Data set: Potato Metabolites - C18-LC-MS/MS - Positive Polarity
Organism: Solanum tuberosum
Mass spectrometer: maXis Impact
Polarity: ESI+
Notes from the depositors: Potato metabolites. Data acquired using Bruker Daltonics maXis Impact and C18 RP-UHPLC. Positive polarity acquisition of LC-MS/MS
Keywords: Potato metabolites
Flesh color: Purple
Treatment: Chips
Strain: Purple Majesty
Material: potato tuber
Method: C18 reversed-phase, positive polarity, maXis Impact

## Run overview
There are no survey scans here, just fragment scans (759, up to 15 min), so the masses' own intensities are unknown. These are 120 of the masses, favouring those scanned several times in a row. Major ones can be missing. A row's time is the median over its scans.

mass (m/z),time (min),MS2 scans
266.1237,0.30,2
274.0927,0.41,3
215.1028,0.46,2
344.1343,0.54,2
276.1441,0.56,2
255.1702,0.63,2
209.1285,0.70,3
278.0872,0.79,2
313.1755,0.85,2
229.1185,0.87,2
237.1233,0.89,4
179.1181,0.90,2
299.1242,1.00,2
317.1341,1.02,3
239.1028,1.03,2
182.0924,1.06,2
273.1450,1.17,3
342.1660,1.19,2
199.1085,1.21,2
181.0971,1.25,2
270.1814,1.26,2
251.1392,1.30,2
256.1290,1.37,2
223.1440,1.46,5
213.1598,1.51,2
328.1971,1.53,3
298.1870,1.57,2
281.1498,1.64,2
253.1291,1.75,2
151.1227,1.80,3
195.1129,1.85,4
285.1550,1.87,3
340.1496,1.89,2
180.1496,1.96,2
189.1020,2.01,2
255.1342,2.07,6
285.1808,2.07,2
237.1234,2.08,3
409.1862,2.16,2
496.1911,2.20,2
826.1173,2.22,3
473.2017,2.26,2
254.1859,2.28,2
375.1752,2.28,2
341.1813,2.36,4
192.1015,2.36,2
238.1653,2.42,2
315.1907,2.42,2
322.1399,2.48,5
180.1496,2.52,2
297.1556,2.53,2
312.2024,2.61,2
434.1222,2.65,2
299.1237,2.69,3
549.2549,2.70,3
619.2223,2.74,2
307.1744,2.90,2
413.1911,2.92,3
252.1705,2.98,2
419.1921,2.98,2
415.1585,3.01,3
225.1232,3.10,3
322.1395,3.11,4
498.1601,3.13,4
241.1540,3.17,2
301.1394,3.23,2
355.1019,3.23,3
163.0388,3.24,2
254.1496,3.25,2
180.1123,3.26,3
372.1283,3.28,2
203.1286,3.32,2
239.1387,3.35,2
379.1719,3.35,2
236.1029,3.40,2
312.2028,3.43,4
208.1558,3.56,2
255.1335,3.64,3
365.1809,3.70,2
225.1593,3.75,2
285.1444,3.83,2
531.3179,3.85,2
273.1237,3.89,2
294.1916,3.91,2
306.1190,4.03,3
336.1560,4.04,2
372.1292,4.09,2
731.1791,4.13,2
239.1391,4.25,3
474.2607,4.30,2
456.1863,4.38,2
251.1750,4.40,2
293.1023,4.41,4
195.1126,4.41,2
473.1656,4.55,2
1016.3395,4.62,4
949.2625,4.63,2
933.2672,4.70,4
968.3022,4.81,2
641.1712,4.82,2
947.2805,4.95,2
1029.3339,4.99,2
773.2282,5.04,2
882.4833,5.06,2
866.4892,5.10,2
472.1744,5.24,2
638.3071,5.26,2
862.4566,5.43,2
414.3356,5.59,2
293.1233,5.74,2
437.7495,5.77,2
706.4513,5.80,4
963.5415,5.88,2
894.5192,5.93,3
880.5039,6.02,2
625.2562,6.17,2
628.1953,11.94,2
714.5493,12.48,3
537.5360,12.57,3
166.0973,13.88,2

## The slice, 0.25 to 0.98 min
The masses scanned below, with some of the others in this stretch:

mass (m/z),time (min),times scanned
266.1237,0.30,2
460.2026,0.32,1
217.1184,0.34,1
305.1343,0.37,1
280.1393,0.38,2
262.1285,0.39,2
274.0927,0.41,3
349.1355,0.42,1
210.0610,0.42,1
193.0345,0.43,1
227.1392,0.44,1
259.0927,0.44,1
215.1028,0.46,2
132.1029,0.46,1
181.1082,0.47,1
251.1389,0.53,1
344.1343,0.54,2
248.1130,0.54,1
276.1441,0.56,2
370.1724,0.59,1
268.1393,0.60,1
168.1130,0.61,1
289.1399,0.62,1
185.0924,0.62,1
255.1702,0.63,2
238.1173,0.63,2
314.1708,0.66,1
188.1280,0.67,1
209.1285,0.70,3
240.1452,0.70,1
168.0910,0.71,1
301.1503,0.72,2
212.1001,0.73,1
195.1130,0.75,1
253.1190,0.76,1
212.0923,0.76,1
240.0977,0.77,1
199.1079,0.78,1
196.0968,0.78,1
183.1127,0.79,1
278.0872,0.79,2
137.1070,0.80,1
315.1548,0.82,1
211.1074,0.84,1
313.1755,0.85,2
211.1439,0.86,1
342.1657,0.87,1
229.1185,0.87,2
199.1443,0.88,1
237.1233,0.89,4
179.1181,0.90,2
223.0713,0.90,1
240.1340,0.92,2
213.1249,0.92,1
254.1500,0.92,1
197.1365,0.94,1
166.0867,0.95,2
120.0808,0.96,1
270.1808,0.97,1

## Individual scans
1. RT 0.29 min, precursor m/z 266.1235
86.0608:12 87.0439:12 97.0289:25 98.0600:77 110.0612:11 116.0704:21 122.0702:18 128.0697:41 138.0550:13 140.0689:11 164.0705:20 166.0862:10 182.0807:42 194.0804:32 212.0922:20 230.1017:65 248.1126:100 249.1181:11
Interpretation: Ion C10H20NO7+, likely [M+H]+ of C10H19NO7; structure open. (p = 0.99).
Peaks: 86.0608: C4H8NO+; 87.0439: C4H7O2+; 97.0289: C5H5O2+; 98.0600: C5H8NO+; 116.0704: C5H10NO2+; 128.0697: C6H10NO2+; 138.0550: C7H8NO2+; 164.0705: C9H10NO2+; 166.0862: C9H12NO2+; 182.0807: C9H12NO3+; 194.0804: C10H12NO3+; 212.0922: C10H14NO4+; 230.1017: C10H16NO5+; 248.1126: C10H18NO6+
Possible structures for C10H19NO7 [M+H]+ (probability): 1-[(3-carboxypropyl)amino]-1-deoxy-fructofuranose, O=C(O)CCCNCC1(O)OC(CO)C(O)C1O, p=0.11; none of these, p=0.89

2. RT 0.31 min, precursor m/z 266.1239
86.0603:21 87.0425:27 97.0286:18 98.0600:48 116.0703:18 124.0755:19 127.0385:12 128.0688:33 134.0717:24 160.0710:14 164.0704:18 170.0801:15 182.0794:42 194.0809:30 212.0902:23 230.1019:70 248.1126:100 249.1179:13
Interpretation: Ion C10H20NO7+, likely [M+H]+ of C10H19NO7; structure open. (p = 0.95).
Peaks: 86.0603: C4H8NO+; 97.0286: C5H5O2+; 98.0600: C5H8NO+; 116.0703: C5H10NO2+; 124.0755: C7H10NO+; 127.0385: C6H7O3+; 134.0717: C9H10O+•; 164.0704: C9H10NO2+; 170.0801: C8H12NO3+; 194.0809: C10H12NO3+; 212.0902: C10H14NO4+; 230.1019: C10H16NO5+; 248.1126: C10H18NO6+
Possible structures for C10H19NO7 [M+H]+ (probability): 1-[(3-carboxypropyl)amino]-1-deoxy-fructofuranose, O=C(O)CCCNCC1(O)OC(CO)C(O)C1O, p=0.11; none of these, p=0.89

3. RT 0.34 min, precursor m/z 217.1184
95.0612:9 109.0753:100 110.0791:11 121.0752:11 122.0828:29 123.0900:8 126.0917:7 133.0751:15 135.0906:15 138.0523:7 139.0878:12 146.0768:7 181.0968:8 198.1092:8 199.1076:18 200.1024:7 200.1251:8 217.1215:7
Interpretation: Ion C9H17N2O4+, likely [M+H]+ of C9H16N2O4; structure open. (p = 0.93).
Peaks: 95.0612: C5H7N2+; 109.0753: C6H9N2+; 121.0752: C7H9N2+; 122.0828: C7H10N2+•; 126.0917: C7H12NO+; 133.0751: C8H9N2+; 135.0906: C8H11N2+; 181.0968: C9H13N2O2+; 199.1076: C9H15N2O3+

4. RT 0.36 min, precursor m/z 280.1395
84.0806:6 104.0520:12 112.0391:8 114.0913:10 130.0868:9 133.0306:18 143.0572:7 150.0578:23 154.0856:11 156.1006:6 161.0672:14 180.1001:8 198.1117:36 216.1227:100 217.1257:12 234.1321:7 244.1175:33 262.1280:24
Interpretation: Ion C11H22NO7+, likely [M+H]+ of C11H21NO7; structure open. (p = 0.97).
Peaks: 84.0806: C5H10N+; 112.0391: C5H6NO2+; 114.0913: C6H12NO+; 130.0868: C6H12NO2+; 154.0856: C8H12NO2+; 156.1006: C8H14NO2+; 198.1117: C10H16NO3+; 216.1227: C10H18NO4+; 234.1321: C10H20NO5+; 244.1175: C11H18NO5+; 262.1280: C11H20NO6+
Possible structures for C11H21NO7 [M+H]+ (probability): CC(C)C(NCC(=O)C(O)C(O)C(O)CO)C(=O)O, p=0.22; N-(1-Deoxy-1-fructosyl)valine, CC(C)C(NCC1(O)OC(CO)C(O)C1O)C(=O)O, p=0.20; N-(1-deoxy-fructopyranos-1-yl)-valine betaine, CC(C)C(NCC1(O)OCC(O)C(O)C1O)C(=O)O, p=0.19; CC(C)C(NC(C=O)C(O)C(O)C(O)CO)C(=O)O, p=0.08; none of these, p=0.31

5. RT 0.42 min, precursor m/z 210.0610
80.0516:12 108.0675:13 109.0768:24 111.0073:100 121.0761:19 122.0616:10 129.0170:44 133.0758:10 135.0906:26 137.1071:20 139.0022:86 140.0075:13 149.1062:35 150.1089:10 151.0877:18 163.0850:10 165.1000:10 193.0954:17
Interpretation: Ion C6H12NO7+, likely [M+NH4]+ of C6H8O7; structure open. (p = 0.95). Class: Carboxylic acids and derivatives.
Peaks: 111.0073: C5H3O3+; 129.0170: C5H5O4+
Possible structures for C6H8O7 [M+NH4]+ (probability): Citric acid, O=C(O)CC(O)(CC(=O)O)C(=O)O, p=0.42; none of these, p=0.58

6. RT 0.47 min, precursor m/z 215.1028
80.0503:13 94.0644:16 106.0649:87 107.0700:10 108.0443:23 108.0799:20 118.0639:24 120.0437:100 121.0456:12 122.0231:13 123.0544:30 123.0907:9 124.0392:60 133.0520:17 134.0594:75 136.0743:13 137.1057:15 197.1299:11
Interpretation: Ion C9H15N2O4+, likely [M+H]+ of C9H14N2O4; structure open. (p = 1.00).
Peaks: 80.0503: C5H6N+; 94.0644: C6H8N+; 106.0649: C7H8N+; 108.0443: C6H6NO+; 108.0799: C7H10N+; 118.0639: C8H8N+; 120.0437: C7H6NO+; 122.0231: C6H4NO2+; 123.0544: C6H7N2O+; 123.0907: C7H11N2+; 124.0392: C6H6NO2+; 133.0520: C8H7NO+•; 134.0594: C8H8NO+

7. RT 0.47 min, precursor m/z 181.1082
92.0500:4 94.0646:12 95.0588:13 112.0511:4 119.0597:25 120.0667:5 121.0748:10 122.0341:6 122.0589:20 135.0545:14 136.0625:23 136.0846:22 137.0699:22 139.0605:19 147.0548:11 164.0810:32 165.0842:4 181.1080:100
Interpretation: Tentative composition C8H13N4O+. (p = 0.84).
Peaks: 92.0500: C6H6N+; 94.0646: C6H8N+; 112.0511: C4H6N3O+; 119.0597: C7H7N2+; 121.0748: C7H9N2+; 122.0341: C5H4N3O+; 135.0545: C7H7N2O+; 136.0625: C7H8N2O+•; 137.0699: C7H9N2O+; 139.0605: C5H7N4O+; 164.0810: C8H10N3O+; 181.1080: C8H13N4O+ precursor

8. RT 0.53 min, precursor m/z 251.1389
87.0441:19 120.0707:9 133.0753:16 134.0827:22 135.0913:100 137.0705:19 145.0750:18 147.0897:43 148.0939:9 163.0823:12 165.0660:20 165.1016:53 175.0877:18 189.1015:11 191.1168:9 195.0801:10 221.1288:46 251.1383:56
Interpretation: Ion C13H19N2O3+, likely [M+H]+ of C13H18N2O3; structure open. (p = 0.83).
Peaks: 87.0441: C4H7O2+; 133.0753: C8H9N2+; 134.0827: C8H10N2+•; 135.0913: C8H11N2+; 137.0705: C7H9N2O+; 145.0750: C9H9N2+; 165.0660: C8H9N2O2+; 165.1016: C9H13N2O+; 175.0877: C10H11N2O+; 189.1015: C11H13N2O+; 191.1168: C11H15N2O+; 221.1288: C12H17N2O2+; 251.1383: C13H19N2O3+ precursor

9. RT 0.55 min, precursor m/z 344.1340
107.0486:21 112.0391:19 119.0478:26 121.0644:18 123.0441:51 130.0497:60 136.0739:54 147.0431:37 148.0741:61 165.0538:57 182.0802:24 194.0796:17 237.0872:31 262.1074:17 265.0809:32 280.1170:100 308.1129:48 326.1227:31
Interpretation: Ion C15H22NO8+, likely [M+H]+ of C15H21NO8; structure open. (p = 0.97).
Peaks: 107.0486: C7H7O+; 112.0391: C5H6NO2+; 121.0644: C8H9O+; 123.0441: C7H7O2+; 130.0497: C5H8NO3+; 147.0431: C9H7O2+; 165.0538: C9H9O3+; 182.0802: C9H12NO3+; 194.0796: C10H12NO3+; 262.1074: C14H16NO4+; 280.1170: C14H18NO5+; 308.1129: C15H18NO6+; 326.1227: C15H20NO7+

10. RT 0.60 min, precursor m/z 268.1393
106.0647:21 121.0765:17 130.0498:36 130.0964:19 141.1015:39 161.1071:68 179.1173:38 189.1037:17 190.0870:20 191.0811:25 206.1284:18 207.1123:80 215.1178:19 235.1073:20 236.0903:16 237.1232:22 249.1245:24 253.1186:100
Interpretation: By mass alone: 130.0964 C5H12N3O+. Ranked ion formulas (unconfirmed): C11H18N5O3+ 0.10. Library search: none.

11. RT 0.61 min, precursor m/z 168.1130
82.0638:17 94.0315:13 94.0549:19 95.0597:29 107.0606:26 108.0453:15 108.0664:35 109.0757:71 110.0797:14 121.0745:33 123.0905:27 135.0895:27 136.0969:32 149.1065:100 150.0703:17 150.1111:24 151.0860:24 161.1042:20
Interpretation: Ion C8H14N3O+, likely [M+H]+ of C8H13N3O; structure open. Much of the strong signal is not assigned to this ion.

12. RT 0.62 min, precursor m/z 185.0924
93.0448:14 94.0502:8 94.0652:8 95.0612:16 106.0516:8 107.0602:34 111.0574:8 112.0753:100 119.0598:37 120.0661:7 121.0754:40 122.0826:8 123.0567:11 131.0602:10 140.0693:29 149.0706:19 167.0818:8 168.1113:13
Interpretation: Ion C8H13N2O3+, likely [M+H]+ of C8H12N2O3; structure open. (p = 0.94). Class: Diazines.
Peaks: 93.0448: C5H5N2+; 94.0502: C2H8NO3+; 94.0652: C6H8N+; 95.0612: C5H7N2+; 107.0602: C6H7N2+; 112.0753: C6H10NO+; 119.0598: C7H7N2+; 120.0661: C4H10NO3+; 121.0754: C7H9N2+; 131.0602: C8H7N2+; 140.0693: C7H10NO2+; 149.0706: C8H9N2O+; 167.0818: C8H11N2O2+
Possible structures for C8H12N2O3 [M+H]+ (probability): 4-pyrazin-2-ylbutane-1,2,3-triol, OCC(O)C(O)Cc1cnccn1, p=0.49; 3-[3-(hydroxymethyl)pyrazin-2-yl]propane-1,2-diol, OCc1nccnc1CC(O)CO, p=0.04; none of these, p=0.47

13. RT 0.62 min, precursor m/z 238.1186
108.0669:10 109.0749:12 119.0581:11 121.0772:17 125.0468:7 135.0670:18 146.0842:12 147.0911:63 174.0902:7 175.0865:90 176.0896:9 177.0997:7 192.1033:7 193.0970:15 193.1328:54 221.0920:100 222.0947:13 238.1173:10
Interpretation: C11H16N3O3+ fits the precursor's mass; [M+H]+ of C11H15N3O3. Structure not assigned.
Peaks: 108.0669: C6H8N2+•; 109.0749: C6H9N2+; 135.0670: C8H9NO+•; 146.0842: C9H10N2+•; 147.0911: C9H11N2+; 175.0865: C10H11N2O+; 193.0970: C10H13N2O2+; 221.0920: C11H13N2O3+; 238.1173: C11H16N3O3+ precursor

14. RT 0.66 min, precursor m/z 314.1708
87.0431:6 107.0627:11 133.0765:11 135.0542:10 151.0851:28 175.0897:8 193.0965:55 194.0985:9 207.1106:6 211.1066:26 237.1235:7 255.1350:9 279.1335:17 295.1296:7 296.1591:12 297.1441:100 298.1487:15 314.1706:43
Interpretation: Ion C14H24N3O5+, likely [M+NH4]+ of C14H20N2O5; structure open. (p = 0.84).
Peaks: 87.0431: C4H7O2+; 133.0765: C8H9N2+; 135.0542: C7H7N2O+; 193.0965: C10H13N2O2+; 211.1066: C10H15N2O3+; 237.1235: C12H17N2O3+; 255.1350: C12H19N2O4+; 279.1335: C14H19N2O4+; 296.1591: C14H22N3O4+; 297.1441: C14H21N2O5+; 314.1706: C14H24N3O5+ precursor

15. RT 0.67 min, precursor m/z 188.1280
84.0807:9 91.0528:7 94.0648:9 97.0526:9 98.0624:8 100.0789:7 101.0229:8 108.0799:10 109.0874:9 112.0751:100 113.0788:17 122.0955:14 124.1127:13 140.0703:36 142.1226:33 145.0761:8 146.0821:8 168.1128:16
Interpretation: Ion C9H18NO3+, likely [M+H]+ of C9H17NO3; structure open. (p = 0.92).
Peaks: 84.0807: C5H10N+; 94.0648: C6H8N+; 101.0229: C4H5O3+; 108.0799: C7H10N+; 112.0751: C6H10NO+; 122.0955: C8H12N+; 124.1127: C8H14N+; 140.0703: C7H10NO2+; 142.1226: C8H16NO+; 146.0821: C6H12NO3+

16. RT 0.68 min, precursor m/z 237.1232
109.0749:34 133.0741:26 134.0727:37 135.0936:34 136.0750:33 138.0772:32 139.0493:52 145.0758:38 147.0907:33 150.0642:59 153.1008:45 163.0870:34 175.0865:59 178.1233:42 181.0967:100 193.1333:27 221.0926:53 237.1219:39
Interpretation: Tentative composition C12H17N2O3+. (p = 0.65).
Peaks: 109.0749: C6H9N2+; 134.0727: C9H10O+•; 136.0750: C8H10NO+; 139.0493: C6H7N2O2+; 145.0758: C9H9N2+; 147.0907: C9H11N2+; 163.0870: C9H11N2O+; 175.0865: C10H11N2O+; 178.1233: C11H16NO+; 181.0967: C9H13N2O2+; 193.1333: C11H17N2O+; 221.0926: C11H13N2O3+; 237.1219: C12H17N2O3+ precursor

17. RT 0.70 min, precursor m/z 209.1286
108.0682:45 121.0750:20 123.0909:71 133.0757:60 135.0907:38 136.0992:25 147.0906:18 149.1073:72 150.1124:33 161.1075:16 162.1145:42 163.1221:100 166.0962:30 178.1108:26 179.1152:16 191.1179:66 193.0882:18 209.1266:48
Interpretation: The ion is C11H17N2O2+. (p = 1.00).
Peaks: 108.0682: C6H8N2+•; 121.0750: C7H9N2+; 123.0909: C7H11N2+; 133.0757: C8H9N2+; 135.0907: C8H11N2+; 136.0992: C8H12N2+•; 147.0906: C9H11N2+; 149.1073: C9H13N2+; 161.1075: C10H13N2+; 162.1145: C10H14N2+•; 163.1221: C10H15N2+; 178.1108: C10H14N2O+•; 191.1179: C11H15N2O+; 209.1266: C11H17N2O2+ precursor

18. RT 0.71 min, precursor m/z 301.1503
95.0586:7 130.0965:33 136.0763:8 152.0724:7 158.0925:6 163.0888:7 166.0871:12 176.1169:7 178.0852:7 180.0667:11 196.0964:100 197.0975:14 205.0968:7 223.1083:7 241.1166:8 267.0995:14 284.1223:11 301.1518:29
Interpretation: Level 4: C12H20N4O5 | [M+H]+.
Peaks: 130.0965: C5H12N3O+; 136.0763: C8H10NO+; 158.0925: C6H12N3O2+; 166.0871: C9H12NO2+; 176.1169: C10H14N3+; 178.0852: C10H12NO2+; 180.0667: C9H10NO3+; 196.0964: C10H14NO3+; 205.0968: C11H13N2O2+; 223.1083: C11H15N2O3+; 241.1166: C11H17N2O4+; 284.1223: C12H18N3O5+; 301.1518: C12H21N4O5+ precursor

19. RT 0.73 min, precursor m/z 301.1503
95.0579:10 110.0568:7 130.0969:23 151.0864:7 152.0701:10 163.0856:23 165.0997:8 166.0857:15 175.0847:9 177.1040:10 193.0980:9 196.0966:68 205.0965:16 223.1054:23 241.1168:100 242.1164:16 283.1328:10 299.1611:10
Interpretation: Ranked ion formulas (unconfirmed): C12H21N4O5+ 0.58. If right, neutral C12H20N4O5, [M+H]+. Under C12H21N4O5+: assigned ions: 241.1168 C11H17N2O4+, 205.0965 C11H13N2O2+, 196.0966 C10H14NO3+, 193.0980 C10H13N2O2+, 166.0857 C9H12NO2+, 163.0856 C9H11N2O+, 152.0701 C8H10NO2+, 151.0864 C8H11N2O+, 130.0969 C5H12N3O+. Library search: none.

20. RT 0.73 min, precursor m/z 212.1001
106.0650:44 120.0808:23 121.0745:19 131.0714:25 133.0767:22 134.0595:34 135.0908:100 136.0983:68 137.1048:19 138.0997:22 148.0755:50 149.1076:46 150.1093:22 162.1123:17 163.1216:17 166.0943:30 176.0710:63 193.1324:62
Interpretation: Losses from the precursor: CH2O2 to 166.0943, C2H2O3 to 138.0997. No formula scored well. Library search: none.

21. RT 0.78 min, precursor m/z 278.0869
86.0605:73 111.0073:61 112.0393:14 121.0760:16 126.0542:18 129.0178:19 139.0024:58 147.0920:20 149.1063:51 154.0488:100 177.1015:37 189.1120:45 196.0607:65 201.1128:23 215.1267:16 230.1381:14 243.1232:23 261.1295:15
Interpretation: Ion C10H16NO8+, likely [M+H]+ of C10H15NO8; structure open. (p = 0.99). Class: Carboxylic acids and derivatives.
Peaks: 86.0605: C4H8NO+; 111.0073: C5H3O3+; 112.0393: C5H6NO2+; 126.0542: C6H8NO2+; 129.0178: C5H5O4+; 154.0488: C7H8NO3+; 196.0607: C9H10NO4+

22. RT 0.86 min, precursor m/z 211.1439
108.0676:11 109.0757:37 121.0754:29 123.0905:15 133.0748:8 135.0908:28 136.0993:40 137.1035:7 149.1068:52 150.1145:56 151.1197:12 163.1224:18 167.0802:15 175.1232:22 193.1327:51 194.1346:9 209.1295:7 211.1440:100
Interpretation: The ion is C11H19N2O2+. (p = 0.99).
Peaks: 108.0676: C6H8N2+•; 109.0757: C6H9N2+; 121.0754: C7H9N2+; 123.0905: C7H11N2+; 133.0748: C8H9N2+; 135.0908: C8H11N2+; 136.0993: C8H12N2+•; 149.1068: C9H13N2+; 150.1145: C9H14N2+•; 163.1224: C10H15N2+; 167.0802: C8H11N2O2+; 175.1232: C11H15N2+; 193.1327: C11H17N2O+; 211.1440: C11H19N2O2+ precursor

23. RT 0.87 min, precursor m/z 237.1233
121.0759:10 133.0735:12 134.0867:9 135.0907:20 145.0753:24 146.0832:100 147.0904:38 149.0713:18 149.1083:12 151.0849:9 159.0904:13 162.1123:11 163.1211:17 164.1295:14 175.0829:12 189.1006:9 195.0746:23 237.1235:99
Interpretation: The ion is C12H17N2O3+. (p = 0.93).
Peaks: 121.0759: C7H9N2+; 135.0907: C8H11N2+; 145.0753: C9H9N2+; 146.0832: C9H10N2+•; 147.0904: C9H11N2+; 149.0713: C8H9N2O+; 149.1083: C9H13N2+; 159.0904: C10H11N2+; 164.1295: C10H16N2+•; 189.1006: C11H13N2O+; 237.1235: C12H17N2O3+ precursor

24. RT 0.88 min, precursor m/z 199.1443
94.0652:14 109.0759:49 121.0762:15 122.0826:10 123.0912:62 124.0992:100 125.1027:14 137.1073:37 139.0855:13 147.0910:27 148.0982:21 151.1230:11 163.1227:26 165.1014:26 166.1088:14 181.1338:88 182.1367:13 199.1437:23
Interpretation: The ion is C10H19N2O2+. (p = 0.99).
Peaks: 94.0652: C6H8N+; 109.0759: C6H9N2+; 121.0762: C7H9N2+; 122.0826: C7H10N2+•; 123.0912: C7H11N2+; 137.1073: C8H13N2+; 139.0855: C7H11N2O+; 147.0910: C9H11N2+; 148.0982: C9H12N2+•; 151.1230: C9H15N2+; 163.1227: C10H15N2+; 165.1014: C9H13N2O+; 166.1088: C9H14N2O+•; 181.1338: C10H17N2O+; 199.1437: C10H19N2O2+ precursor

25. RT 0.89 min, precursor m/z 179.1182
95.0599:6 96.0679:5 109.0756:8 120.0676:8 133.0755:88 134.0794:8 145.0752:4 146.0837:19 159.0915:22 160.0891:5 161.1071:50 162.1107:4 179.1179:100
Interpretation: The ion is C10H15N2O+. (p = 0.99).
Peaks: 95.0599: C5H7N2+; 109.0756: C6H9N2+; 133.0755: C8H9N2+; 145.0752: C9H9N2+; 146.0837: C9H10N2+•; 161.1071: C10H13N2+; 179.1179: C10H15N2O+ precursor

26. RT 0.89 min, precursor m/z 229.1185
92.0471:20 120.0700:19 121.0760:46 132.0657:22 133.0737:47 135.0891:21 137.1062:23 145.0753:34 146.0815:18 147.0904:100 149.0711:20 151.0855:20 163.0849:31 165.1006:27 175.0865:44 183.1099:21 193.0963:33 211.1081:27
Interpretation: Ion C10H17N2O4+, likely [M+H]+ of C10H16N2O4; structure open. (p = 0.96). Class: Diazines.
Peaks: 121.0760: C7H9N2+; 132.0657: C5H10NO3+; 137.1062: C8H13N2+; 145.0753: C9H9N2+; 146.0815: C6H12NO3+; 147.0904: C9H11N2+; 149.0711: C8H9N2O+; 151.0855: C8H11N2O+; 175.0865: C10H11N2O+; 193.0963: C10H13N2O2+; 211.1081: C10H15N2O3+

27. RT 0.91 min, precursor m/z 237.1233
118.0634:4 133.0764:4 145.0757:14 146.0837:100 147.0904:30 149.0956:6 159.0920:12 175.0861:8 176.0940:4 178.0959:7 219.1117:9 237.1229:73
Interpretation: The ion is C12H17N2O3+. (p = 1.00).
Peaks: 133.0764: C8H9N2+; 145.0757: C9H9N2+; 146.0837: C9H10N2+•; 147.0904: C9H11N2+; 159.0920: C10H11N2+; 175.0861: C10H11N2O+; 219.1117: C12H15N2O2+; 237.1229: C12H17N2O3+ precursor

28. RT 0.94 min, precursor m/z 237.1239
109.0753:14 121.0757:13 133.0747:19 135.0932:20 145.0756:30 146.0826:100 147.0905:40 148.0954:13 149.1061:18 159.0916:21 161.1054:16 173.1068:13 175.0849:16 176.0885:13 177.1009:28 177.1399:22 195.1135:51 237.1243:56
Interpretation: Tentative composition C12H17N2O3+. (p = 0.90).
Peaks: 109.0753: C6H9N2+; 121.0757: C7H9N2+; 145.0756: C9H9N2+; 146.0826: C9H10N2+•; 147.0905: C9H11N2+; 149.1061: C9H13N2+; 159.0916: C10H11N2+; 173.1068: C11H13N2+; 177.1009: C10H13N2O+; 195.1135: C10H15N2O2+; 237.1243: C12H17N2O3+ precursor

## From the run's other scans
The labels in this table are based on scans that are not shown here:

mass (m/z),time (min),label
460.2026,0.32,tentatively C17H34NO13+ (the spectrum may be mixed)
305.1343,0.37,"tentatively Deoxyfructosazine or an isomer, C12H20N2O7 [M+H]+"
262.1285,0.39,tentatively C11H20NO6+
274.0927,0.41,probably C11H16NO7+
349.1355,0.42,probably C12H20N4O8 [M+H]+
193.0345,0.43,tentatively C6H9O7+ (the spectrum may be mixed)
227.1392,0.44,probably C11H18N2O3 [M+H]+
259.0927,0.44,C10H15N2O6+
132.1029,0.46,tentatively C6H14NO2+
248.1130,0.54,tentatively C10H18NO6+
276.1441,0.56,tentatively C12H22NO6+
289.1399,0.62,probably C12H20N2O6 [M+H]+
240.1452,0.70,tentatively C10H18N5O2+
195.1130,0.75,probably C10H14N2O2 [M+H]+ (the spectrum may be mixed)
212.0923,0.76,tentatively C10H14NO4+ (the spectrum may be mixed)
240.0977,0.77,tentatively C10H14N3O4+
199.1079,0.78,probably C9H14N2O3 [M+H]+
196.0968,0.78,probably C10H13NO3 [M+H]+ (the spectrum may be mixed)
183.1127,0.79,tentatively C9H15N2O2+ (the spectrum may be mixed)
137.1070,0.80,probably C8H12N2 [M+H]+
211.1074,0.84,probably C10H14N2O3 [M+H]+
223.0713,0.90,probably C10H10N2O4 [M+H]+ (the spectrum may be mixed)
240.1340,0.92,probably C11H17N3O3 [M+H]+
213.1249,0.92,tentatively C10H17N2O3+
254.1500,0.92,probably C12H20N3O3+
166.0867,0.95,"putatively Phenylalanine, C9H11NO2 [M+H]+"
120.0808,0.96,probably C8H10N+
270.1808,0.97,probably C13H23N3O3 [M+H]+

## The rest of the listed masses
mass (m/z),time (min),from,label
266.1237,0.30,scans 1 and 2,probably C10H19NO7 [M+H]+
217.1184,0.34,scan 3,probably C9H16N2O4 [M+H]+
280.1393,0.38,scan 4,probably C11H21NO7 [M+H]+
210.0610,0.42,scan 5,probably C6H8O7 [M+NH4]+
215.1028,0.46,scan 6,probably C9H14N2O4 [M+H]+
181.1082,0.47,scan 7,tentatively C8H13N4O+
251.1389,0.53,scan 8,probably C13H18N2O3 [M+H]+
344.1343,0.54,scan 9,probably C15H21NO8 [M+H]+
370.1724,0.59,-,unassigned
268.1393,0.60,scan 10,unassigned
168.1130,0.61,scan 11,probably C8H13N3O [M+H]+ (the spectrum may be mixed)
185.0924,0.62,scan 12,probably C8H12N2O3 [M+H]+
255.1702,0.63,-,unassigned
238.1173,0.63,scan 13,probably C11H15N3O3 [M+H]+
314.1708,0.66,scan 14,probably C14H20N2O5 [M+NH4]+
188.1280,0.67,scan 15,probably C9H17NO3 [M+H]+
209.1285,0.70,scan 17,C11H17N2O2+
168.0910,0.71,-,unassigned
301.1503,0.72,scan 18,probably C12H20N4O5 [M+H]+
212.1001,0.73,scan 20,unassigned
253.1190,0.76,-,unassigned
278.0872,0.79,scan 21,probably C10H15NO8 [M+H]+
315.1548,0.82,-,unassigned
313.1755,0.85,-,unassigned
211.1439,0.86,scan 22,C11H19N2O2+
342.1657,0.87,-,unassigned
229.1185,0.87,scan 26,probably C10H16N2O4 [M+H]+
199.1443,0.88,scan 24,C10H19N2O2+
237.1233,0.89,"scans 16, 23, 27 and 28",tentatively C12H17N2O3+
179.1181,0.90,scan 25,C10H15N2O+
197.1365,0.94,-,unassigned